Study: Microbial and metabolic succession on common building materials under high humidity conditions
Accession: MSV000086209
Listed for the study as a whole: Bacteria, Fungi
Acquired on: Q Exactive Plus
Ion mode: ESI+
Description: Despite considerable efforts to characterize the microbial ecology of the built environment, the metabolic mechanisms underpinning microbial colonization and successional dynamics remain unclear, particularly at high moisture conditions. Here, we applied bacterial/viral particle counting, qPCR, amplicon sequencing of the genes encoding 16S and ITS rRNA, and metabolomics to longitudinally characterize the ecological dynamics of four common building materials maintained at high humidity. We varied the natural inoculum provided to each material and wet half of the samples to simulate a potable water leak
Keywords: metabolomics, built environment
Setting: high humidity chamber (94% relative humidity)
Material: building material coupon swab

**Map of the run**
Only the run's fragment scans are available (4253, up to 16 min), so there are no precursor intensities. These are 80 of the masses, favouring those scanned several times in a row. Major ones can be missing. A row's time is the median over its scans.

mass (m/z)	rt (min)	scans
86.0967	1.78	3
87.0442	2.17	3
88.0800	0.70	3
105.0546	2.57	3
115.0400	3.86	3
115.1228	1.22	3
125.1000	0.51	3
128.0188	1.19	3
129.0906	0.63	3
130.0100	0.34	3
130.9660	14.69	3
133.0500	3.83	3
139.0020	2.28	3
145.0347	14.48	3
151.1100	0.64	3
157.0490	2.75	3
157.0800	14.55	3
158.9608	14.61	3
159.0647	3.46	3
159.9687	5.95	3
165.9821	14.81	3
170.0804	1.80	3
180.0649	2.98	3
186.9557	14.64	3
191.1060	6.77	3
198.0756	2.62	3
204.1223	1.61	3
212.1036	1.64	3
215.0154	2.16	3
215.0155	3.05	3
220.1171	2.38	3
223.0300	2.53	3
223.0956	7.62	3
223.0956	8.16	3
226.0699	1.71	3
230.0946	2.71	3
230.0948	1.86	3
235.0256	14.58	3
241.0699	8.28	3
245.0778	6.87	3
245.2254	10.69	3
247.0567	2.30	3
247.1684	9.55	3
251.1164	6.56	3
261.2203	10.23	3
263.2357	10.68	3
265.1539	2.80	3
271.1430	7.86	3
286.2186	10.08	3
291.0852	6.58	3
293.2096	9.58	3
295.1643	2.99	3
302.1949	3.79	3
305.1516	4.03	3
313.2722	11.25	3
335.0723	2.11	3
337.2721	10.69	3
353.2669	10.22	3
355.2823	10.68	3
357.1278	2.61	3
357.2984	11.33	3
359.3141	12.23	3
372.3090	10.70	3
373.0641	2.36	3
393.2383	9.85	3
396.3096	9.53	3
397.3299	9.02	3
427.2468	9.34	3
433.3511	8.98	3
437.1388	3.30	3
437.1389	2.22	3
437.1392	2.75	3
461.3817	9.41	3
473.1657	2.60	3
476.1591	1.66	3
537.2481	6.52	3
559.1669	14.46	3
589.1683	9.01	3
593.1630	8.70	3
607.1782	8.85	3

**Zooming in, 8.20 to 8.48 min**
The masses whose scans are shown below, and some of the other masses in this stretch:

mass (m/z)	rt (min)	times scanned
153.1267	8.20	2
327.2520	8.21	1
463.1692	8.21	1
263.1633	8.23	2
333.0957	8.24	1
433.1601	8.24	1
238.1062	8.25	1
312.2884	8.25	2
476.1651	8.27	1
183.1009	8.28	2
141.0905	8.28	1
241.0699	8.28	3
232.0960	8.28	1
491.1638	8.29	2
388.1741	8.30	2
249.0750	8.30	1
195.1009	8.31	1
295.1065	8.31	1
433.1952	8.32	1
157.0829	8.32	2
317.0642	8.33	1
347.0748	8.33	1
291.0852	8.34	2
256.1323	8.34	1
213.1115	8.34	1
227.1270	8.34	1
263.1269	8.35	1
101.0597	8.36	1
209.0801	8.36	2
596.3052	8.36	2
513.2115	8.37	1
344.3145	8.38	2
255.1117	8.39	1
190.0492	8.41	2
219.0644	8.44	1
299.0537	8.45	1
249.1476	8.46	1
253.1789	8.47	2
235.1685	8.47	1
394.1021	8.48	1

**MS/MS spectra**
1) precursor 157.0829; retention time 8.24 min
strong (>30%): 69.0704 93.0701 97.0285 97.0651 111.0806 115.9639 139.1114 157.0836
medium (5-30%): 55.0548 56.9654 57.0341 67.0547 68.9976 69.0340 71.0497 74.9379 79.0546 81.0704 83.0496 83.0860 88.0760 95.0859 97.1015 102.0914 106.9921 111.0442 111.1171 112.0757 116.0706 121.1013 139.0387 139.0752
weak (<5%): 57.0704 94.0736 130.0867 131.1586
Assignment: Tentative composition C6H14NaO3+. A better scan would help confirm this.

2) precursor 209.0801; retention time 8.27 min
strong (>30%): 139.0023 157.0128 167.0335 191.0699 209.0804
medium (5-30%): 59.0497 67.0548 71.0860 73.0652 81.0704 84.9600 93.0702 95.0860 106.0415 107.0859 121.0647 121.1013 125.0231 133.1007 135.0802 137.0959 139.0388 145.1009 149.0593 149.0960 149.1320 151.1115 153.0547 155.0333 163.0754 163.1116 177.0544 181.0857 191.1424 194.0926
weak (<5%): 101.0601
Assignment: The ion is C11H13O4+.
Assigned peaks: 209.0804 C11H13O4+ (precursor) | 191.0699 C11H11O3+ (H2O lost) | 181.0857 C10H13O3+ (CO lost) | 177.0544 C10H9O3+ (CH4O lost) | 167.0335 C8H7O4+ (C3H6 lost) | 163.0754 C10H11O2+ (CH2O2 lost) | 155.0333 C7H7O4+ (C4H6 lost) | 153.0547 C8H9O3+ (C3H4O lost) | 149.0593 C9H9O2+ (C2H4O2 lost) | 139.0388 C7H7O3+ (C4H6O lost) | 137.0959 C9H13O+ (C2O3 lost) | 135.0802 C9H11O+ (C2H2O3 lost) | 125.0231 C6H5O3+ (C5H8O lost) | 121.1013 C9H13+ (C2O4 lost) | 121.0647 C8H9O+ (C3H4O3 lost) | 107.0859 C8H11+ | 95.0860 C7H11+ | 93.0702 C7H9+ | 81.0704 C6H9+ | 73.0652 C4H9O+ | 67.0548 C5H7+ | 59.0497 C3H7O+

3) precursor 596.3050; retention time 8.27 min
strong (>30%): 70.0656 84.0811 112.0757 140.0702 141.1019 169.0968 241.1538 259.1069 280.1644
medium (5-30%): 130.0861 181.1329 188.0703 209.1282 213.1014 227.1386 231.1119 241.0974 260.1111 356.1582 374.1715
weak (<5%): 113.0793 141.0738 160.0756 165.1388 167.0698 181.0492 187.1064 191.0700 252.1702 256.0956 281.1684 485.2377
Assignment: [M+H]+ of C31H41N5O7; probably CC1NC(=O)C(NC(=O)c2ccccc2)C(C)OC(=O)C2CCCCN2C(=O)C2CCCCN2C(=O)C2CCCN2C1=O or a near isomer.
Assigned peaks: 374.1715 C19H24N3O5+ | 356.1582 C16H24N2O7+• | 280.1644 C14H22N3O3+ | 259.1069 C14H15N2O3+ | 241.1538 C12H21N2O3+ | 241.0974 C14H13N2O2+ | 231.1119 C13H15N2O2+ | 227.1386 C11H19N2O3+ | 213.1014 C13H13N2O+ | 209.1282 C11H17N2O2+ | 188.0703 C11H10NO2+ | 181.1329 C10H17N2O+ | 169.0968 C8H13N2O2+ | 141.1019 C7H13N2O+ | 140.0702 C7H10NO2+ | 130.0861 C6H12NO2+ | 112.0757 C6H10NO+ | 84.0811 C5H10N+ | 70.0656 C4H8N+

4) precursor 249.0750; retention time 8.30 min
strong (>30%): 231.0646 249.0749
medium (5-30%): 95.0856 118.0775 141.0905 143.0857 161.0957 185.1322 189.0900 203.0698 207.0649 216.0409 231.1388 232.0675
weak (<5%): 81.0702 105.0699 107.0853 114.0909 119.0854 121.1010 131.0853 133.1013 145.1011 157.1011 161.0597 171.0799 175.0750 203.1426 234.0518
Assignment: The ion is C13H13O5+.
Assigned peaks: 249.0749 C13H13O5+ (precursor) | 231.0646 C13H11O4+ (H2O lost) | 207.0649 C11H11O4+ (C2H2O lost) | 203.0698 C12H11O3+ (CH2O2 lost) | 161.0957 C11H13O+ (C2O4 lost) | 143.0857 C11H11+ | 119.0854 C9H11+

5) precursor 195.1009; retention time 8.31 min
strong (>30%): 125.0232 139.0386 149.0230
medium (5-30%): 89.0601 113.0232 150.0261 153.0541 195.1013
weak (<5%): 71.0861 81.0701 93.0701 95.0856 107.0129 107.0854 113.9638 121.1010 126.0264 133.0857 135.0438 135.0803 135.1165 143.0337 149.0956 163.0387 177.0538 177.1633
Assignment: The ion is C11H15O3+.
Assigned peaks: 195.1013 C11H15O3+ (precursor) | 153.0541 C8H9O3+ (C3H6 lost) | 139.0386 C7H7O3+ (C4H8 lost) | 125.0232 C6H5O3+ (C5H10 lost) | 113.0232 C5H5O3+ (C6H10 lost) | 71.0861 C5H11+

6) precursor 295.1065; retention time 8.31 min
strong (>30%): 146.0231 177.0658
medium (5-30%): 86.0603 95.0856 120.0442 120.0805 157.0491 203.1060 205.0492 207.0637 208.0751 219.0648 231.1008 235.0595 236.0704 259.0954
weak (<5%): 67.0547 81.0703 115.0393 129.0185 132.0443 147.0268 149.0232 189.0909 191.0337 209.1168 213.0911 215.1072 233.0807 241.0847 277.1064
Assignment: Likely cyclopenin, CN1C(=O)c2ccccc2N=C(O)C12OC2c1ccccc1 (C17H14N2O3, [M+H]+).
Assigned peaks: 236.0704 C15H10NO2+ (C2H5NO lost) | 208.0751 C14H10NO+ (C3H5NO2 lost) | 177.0658 C9H9N2O2+ | 132.0443 C8H6NO+ | 120.0805 C8H10N+ | 120.0442 C7H6NO+ | 86.0603 C4H8NO+
Ranked candidates for C17H14N2O3 [M+H]+: cyclopenin, CN1C(=O)c2ccccc2N=C(O)C12OC2c1ccccc1: 0.72 | none of these: 0.28

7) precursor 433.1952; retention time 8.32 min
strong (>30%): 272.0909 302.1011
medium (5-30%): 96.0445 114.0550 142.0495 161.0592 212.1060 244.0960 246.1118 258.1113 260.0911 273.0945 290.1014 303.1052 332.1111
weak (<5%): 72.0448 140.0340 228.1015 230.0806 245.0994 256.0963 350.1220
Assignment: Tentative composition C22H29N2O7+.
Assigned peaks: 350.1220 C17H20NO7+ (C5H9N lost) | 302.1011 C16H16NO5+ | 290.1014 C15H16NO5+ | 272.0909 C15H14NO4+ | 260.0911 C14H14NO4+ | 258.1113 C15H16NO3+ | 246.1118 C14H16NO3+ | 244.0960 C14H14NO3+ | 230.0806 C13H12NO3+ | 212.1060 C14H14NO+ | 161.0592 C10H9O2+ | 142.0495 C6H8NO3+ | 114.0550 C5H8NO2+ | 96.0445 C5H6NO+

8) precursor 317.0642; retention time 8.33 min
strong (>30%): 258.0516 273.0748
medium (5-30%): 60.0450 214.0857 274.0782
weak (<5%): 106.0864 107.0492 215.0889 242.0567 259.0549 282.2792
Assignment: The ion is C16H13O7+.
Assigned peaks: 273.0748 C15H13O5+ (CO2 lost) | 258.0516 C14H10O5+• | 107.0492 C7H7O+

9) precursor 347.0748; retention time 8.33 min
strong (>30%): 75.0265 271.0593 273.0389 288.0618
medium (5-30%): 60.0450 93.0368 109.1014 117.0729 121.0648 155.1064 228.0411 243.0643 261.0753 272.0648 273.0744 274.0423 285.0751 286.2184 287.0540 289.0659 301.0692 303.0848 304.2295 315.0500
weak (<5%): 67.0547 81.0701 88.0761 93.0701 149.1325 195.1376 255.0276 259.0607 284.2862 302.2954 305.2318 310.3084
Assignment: C17H15O8+; most likely C17H14O8 as [M+H]+. No structure assigned.
Assigned peaks: 315.0500 C16H11O7+ (CH4O lost) | 303.0848 C16H15O6+ (CO2 lost) | 301.0692 C16H13O6+ (CH2O2 lost) | 288.0618 C15H12O6+• | 287.0540 C15H11O6+ (C2H4O2 lost) | 285.0751 C16H13O5+ (CH2O3 lost) | 273.0389 C14H9O6+ (C3H6O2 lost) | 271.0593 C15H11O5+ (C2H4O3 lost) | 261.0753 C14H13O5+ (C3H2O3 lost) | 243.0643 C14H11O4+ | 121.0648 C8H9O+ | 93.0701 C7H9+ | 81.0701 C6H9+

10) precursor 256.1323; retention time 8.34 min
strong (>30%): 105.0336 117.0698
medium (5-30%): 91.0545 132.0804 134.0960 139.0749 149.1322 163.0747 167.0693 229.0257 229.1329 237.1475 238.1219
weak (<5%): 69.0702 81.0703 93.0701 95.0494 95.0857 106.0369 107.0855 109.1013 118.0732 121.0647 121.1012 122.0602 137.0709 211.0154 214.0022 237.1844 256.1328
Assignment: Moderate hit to N-Benzoyl-L-phenylalaninol, O=C(NC(CO)Cc1ccccc1)c1ccccc1; C16H17NO2 as [M+H]+. The formula is firmer than the structure.
Assigned peaks: 256.1328 C16H18NO2+ (precursor) | 238.1219 C16H16NO+ (H2O lost) | 134.0960 C9H12N+ | 122.0602 C7H8NO+ | 117.0698 C9H9+ | 105.0336 C7H5O+ | 95.0494 C6H7O+ | 91.0545 C7H7+

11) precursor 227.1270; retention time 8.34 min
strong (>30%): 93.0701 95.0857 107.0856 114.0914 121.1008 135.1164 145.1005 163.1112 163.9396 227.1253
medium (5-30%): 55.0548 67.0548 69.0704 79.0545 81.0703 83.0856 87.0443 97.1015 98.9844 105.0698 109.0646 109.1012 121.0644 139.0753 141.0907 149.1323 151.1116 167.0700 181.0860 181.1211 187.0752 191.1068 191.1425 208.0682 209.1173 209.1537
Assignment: Mass differences fit H2O to 209.1173, CH2O2 + H2O to 163.1112, C5H8O4 to 95.0857, C6H10O4 to 81.0703. By mass alone: 151.1116 C10H15O+, 149.1323 C11H17+, 141.0907 C8H13O2+, 135.1164 C10H15+, 121.1008 C9H13+, 121.0644 C8H9O+, 109.1012 C8H13+, 109.0646 C7H9O+, 107.0856 C8H11+, 105.0698 C8H9+, 97.1015 C7H13+, 95.0857 C7H11+, 93.0701 C7H9+, 87.0443 C4H7O2+, 83.0856 C6H11+, 81.0703 C6H9+, 79.0545 C6H7+, 69.0704 C5H9+, 67.0548 C5H7+, 55.0548 C4H7+. No confident formula. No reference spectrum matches.

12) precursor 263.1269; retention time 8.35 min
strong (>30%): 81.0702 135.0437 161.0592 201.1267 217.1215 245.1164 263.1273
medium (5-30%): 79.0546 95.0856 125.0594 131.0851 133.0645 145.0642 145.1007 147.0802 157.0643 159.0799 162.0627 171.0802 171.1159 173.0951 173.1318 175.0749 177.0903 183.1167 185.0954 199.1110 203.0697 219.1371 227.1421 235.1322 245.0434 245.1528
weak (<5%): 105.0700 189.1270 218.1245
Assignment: The ion is C15H19O4+.
Assigned peaks: 263.1273 C15H19O4+ (precursor) | 245.1164 C15H17O3+ (H2O lost) | 235.1322 C14H19O3+ (CO lost) | 219.1371 C14H19O2+ (CO2 lost) | 217.1215 C14H17O2+ (CH2O2 lost) | 203.0697 C12H11O3+ (C3H8O lost) | 201.1267 C14H17O+ (CH2O3 lost) | 199.1110 C14H15O+ (CH2O2 + H2O lost) | 189.1270 C13H17O+ (C2H2O3 lost) | 185.0954 C13H13O+ (C2H6O3 lost) | 183.1167 C14H15+ (CH4O4 lost) | 177.0903 C11H13O2+ (C4H6O2 lost) | 175.0749 C11H11O2+ (C4H8O2 lost) | 173.1318 C13H17+ (C2H2O4 lost) | 173.0951 C12H13O+ (C3H6O3 lost) | 171.1159 C13H15+ (C2H4O4 lost) | 171.0802 C12H11O+ (C3H8O3 lost) | 161.0592 C10H9O2+ | 159.0799 C11H11O+ | 157.0643 C11H9O+ | 147.0802 C10H11O+ | 145.1007 C11H13+ | 145.0642 C10H9O+ | 135.0437 C8H7O2+ | 133.0645 C9H9O+ | 131.0851 C10H11+ | 125.0594 C7H9O2+ | 105.0700 C8H9+ | 95.0856 C7H11+ | 81.0702 C6H9+ | 79.0546 C6H7+

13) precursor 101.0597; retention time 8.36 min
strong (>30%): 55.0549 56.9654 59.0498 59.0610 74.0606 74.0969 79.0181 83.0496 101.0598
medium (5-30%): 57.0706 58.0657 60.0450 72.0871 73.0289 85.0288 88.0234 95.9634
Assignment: C5H9O2+; most likely C5H8O2 as [M+H]+. No structure assigned.

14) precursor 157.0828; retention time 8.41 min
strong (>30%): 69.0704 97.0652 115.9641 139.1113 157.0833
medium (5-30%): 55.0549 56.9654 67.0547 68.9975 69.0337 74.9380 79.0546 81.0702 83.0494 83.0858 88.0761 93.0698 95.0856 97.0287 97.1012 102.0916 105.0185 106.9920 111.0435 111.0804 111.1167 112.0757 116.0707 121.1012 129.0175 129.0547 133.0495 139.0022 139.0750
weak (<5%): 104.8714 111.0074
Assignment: Tentative composition C6H14NaO3+. This ion alone may not settle the call. Some main peaks are unassigned, so the spectrum may be mixed.

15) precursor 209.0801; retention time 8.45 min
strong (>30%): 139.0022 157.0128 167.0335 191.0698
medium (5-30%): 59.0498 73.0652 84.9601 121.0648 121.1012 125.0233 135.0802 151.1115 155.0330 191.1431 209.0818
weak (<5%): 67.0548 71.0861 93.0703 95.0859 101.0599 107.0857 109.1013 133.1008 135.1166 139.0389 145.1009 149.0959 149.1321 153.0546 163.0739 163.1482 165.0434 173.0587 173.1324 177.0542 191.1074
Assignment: The ion is C11H13O4+.
Assigned peaks: 209.0818 C11H13O4+ (precursor) | 191.0698 C11H11O3+ (H2O lost) | 167.0335 C8H7O4+ (C3H6 lost) | 155.0330 C7H7O4+ (C4H6 lost) | 139.0389 C7H7O3+ (C4H6O lost) | 135.0802 C9H11O+ (C2H2O3 lost) | 125.0233 C6H5O3+ (C5H8O lost) | 121.1012 C9H13+ (C2O4 lost) | 121.0648 C8H9O+ (C3H4O3 lost) | 101.0599 C5H9O2+ | 93.0703 C7H9+ | 73.0652 C4H9O+ | 59.0498 C3H7O+

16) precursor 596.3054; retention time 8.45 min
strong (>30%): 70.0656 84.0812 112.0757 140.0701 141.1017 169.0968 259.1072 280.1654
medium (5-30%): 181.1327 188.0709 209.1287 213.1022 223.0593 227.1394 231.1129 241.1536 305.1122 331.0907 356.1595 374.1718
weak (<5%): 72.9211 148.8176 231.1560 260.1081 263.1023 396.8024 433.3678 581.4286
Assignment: [M+H]+ of C31H41N5O7; probably CC1NC(=O)C(NC(=O)c2ccccc2)C(C)OC(=O)C2CCCCN2C(=O)C2CCCCN2C(=O)C2CCCN2C1=O or a near isomer.
Assigned peaks: 374.1718 C19H24N3O5+ | 356.1595 C19H22N3O4+ | 305.1122 C15H17N2O5+ | 280.1654 C14H22N3O3+ | 263.1023 C13H15N2O4+ | 259.1072 C14H15N2O3+ | 241.1536 C12H21N2O3+ | 231.1129 C13H15N2O2+ | 227.1394 C11H19N2O3+ | 223.0593 C11H11O5+ | 213.1022 C13H13N2O+ | 209.1287 C11H17N2O2+ | 188.0709 C11H10NO2+ | 181.1327 C10H17N2O+ | 169.0968 C8H13N2O2+ | 141.1017 C7H13N2O+ | 140.0701 C7H10NO2+ | 112.0757 C6H10NO+ | 84.0812 C5H10N+ | 70.0656 C4H8N+

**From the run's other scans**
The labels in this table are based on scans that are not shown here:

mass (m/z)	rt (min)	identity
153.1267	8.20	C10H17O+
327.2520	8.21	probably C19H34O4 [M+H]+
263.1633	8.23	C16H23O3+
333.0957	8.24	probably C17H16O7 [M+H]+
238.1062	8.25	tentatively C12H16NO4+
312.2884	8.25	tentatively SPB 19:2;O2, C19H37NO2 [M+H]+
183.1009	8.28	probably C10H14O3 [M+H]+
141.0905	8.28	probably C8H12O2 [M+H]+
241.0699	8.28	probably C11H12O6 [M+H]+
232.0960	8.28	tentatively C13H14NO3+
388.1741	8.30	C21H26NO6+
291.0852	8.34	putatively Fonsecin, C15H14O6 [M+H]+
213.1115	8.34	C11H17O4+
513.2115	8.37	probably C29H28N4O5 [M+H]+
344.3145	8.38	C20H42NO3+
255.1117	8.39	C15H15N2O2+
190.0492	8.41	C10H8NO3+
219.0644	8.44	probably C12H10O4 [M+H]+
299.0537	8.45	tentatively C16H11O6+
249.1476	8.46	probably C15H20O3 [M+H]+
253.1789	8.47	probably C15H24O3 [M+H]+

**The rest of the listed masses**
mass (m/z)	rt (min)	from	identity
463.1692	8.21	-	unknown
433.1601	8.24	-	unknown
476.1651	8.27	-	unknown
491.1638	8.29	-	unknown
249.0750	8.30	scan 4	C13H13O5+
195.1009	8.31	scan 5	C11H15O3+
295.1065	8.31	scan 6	likely cyclopenin, C17H14N2O3 [M+H]+
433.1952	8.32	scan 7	tentatively C22H29N2O7+
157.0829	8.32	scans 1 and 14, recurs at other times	tentatively C6H14NaO3+ (perhaps background, or a peak's tail)
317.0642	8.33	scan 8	C16H13O7+
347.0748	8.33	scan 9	probably C17H14O8 [M+H]+
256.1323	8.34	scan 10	tentatively N-Benzoyl-L-phenylalaninol or an isomer, C16H17NO2 [M+H]+
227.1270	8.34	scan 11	unknown
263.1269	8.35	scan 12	C15H19O4+
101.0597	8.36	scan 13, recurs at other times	probably C5H8O2 [M+H]+ (perhaps background, or a peak's tail)
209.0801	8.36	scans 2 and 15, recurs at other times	C11H13O4+ (perhaps background, or a peak's tail)
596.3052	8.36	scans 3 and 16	likely CC1NC(=O)C(NC(=O)c2ccccc2)C(C)OC(=O)C2CCCCN2C(=O)C2CCCCN2C(=O)C2CCCN2C1=O or an isomer, C31H41N5O7 [M+H]+
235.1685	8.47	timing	probably [M+H-H2O]+ of the molecule that gives 253.1789 (C15H24O3)
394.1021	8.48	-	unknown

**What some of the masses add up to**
- At 8.47 min, 2 masses probably come from one molecule, C15H24O3: 253.1789 [M+H]+ and 235.1685 [M+H-H2O]+.